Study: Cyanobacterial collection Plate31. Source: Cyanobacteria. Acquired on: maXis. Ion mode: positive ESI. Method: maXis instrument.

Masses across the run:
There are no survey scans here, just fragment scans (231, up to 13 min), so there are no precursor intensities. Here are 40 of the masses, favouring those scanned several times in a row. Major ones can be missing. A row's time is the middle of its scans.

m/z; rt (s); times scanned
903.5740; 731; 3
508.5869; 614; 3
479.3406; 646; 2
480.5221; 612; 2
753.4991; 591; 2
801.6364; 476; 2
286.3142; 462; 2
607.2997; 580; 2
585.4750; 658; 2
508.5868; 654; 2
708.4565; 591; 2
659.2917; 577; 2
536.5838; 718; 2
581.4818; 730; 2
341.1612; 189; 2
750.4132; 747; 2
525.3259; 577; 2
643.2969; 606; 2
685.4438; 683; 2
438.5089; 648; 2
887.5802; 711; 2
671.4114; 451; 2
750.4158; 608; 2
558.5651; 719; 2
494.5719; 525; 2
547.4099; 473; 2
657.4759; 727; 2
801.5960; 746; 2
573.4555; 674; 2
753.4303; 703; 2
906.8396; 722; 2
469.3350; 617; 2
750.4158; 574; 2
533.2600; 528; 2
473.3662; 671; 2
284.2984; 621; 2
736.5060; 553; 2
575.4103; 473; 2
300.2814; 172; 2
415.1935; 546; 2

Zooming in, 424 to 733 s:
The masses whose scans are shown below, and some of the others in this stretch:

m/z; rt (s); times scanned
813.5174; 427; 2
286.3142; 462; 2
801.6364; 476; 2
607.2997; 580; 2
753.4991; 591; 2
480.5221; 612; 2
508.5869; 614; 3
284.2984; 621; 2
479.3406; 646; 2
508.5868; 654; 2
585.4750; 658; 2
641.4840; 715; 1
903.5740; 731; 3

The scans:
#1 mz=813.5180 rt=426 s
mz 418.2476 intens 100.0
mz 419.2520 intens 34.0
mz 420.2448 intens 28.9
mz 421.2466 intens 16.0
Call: Ion formula probably C46H76Cl2N2NaO4+. Confidence 0.52.

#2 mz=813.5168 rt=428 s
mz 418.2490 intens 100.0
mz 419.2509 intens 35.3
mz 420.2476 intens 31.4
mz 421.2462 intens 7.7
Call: Ion formula probably C46H76Cl2N2NaO4+. Confidence 0.52.

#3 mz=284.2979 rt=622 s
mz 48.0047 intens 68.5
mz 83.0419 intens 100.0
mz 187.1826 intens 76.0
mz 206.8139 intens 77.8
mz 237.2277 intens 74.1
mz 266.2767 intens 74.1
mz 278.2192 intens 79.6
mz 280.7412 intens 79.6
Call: Ion formula probably C18H38NO+. A better scan would help confirm this.

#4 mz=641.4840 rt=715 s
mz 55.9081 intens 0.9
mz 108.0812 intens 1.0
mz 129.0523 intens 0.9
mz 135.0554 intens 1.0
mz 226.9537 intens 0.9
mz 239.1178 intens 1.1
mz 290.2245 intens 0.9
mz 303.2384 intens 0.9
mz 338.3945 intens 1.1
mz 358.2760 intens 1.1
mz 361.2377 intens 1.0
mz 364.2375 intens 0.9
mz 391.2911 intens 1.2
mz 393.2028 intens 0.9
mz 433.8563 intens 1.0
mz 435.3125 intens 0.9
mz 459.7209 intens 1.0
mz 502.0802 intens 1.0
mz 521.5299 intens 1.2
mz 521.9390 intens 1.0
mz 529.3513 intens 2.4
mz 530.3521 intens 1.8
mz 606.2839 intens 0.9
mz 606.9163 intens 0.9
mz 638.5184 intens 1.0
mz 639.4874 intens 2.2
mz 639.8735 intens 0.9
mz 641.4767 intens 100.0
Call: Ion formula probably C40H65O6+. A better scan would help confirm this.

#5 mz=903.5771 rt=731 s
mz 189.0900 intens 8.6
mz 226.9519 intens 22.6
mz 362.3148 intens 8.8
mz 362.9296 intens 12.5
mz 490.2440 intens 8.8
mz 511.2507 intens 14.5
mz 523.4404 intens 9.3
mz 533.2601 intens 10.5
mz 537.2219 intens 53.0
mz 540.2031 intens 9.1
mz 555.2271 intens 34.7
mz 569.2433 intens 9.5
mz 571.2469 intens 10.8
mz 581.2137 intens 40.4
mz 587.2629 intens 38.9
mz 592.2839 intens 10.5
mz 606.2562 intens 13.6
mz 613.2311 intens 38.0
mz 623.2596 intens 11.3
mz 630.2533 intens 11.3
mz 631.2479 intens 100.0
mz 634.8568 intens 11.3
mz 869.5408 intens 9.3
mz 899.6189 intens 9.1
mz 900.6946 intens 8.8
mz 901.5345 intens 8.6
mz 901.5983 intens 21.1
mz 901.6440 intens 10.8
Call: Ion formula probably C56H77N4O6+. What was isolated is the M+2 isotope of that ion.

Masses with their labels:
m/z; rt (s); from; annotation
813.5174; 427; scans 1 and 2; tentatively C46H76Cl2N2NaO4+
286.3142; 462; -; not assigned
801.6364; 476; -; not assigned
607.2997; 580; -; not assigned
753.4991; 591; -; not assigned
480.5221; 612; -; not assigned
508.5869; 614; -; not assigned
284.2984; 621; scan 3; tentatively C18H38NO+
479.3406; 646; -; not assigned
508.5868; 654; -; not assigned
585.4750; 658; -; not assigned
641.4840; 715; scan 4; tentatively C40H65O6+
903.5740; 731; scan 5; perhaps an isotope peak of C56H77N4O6+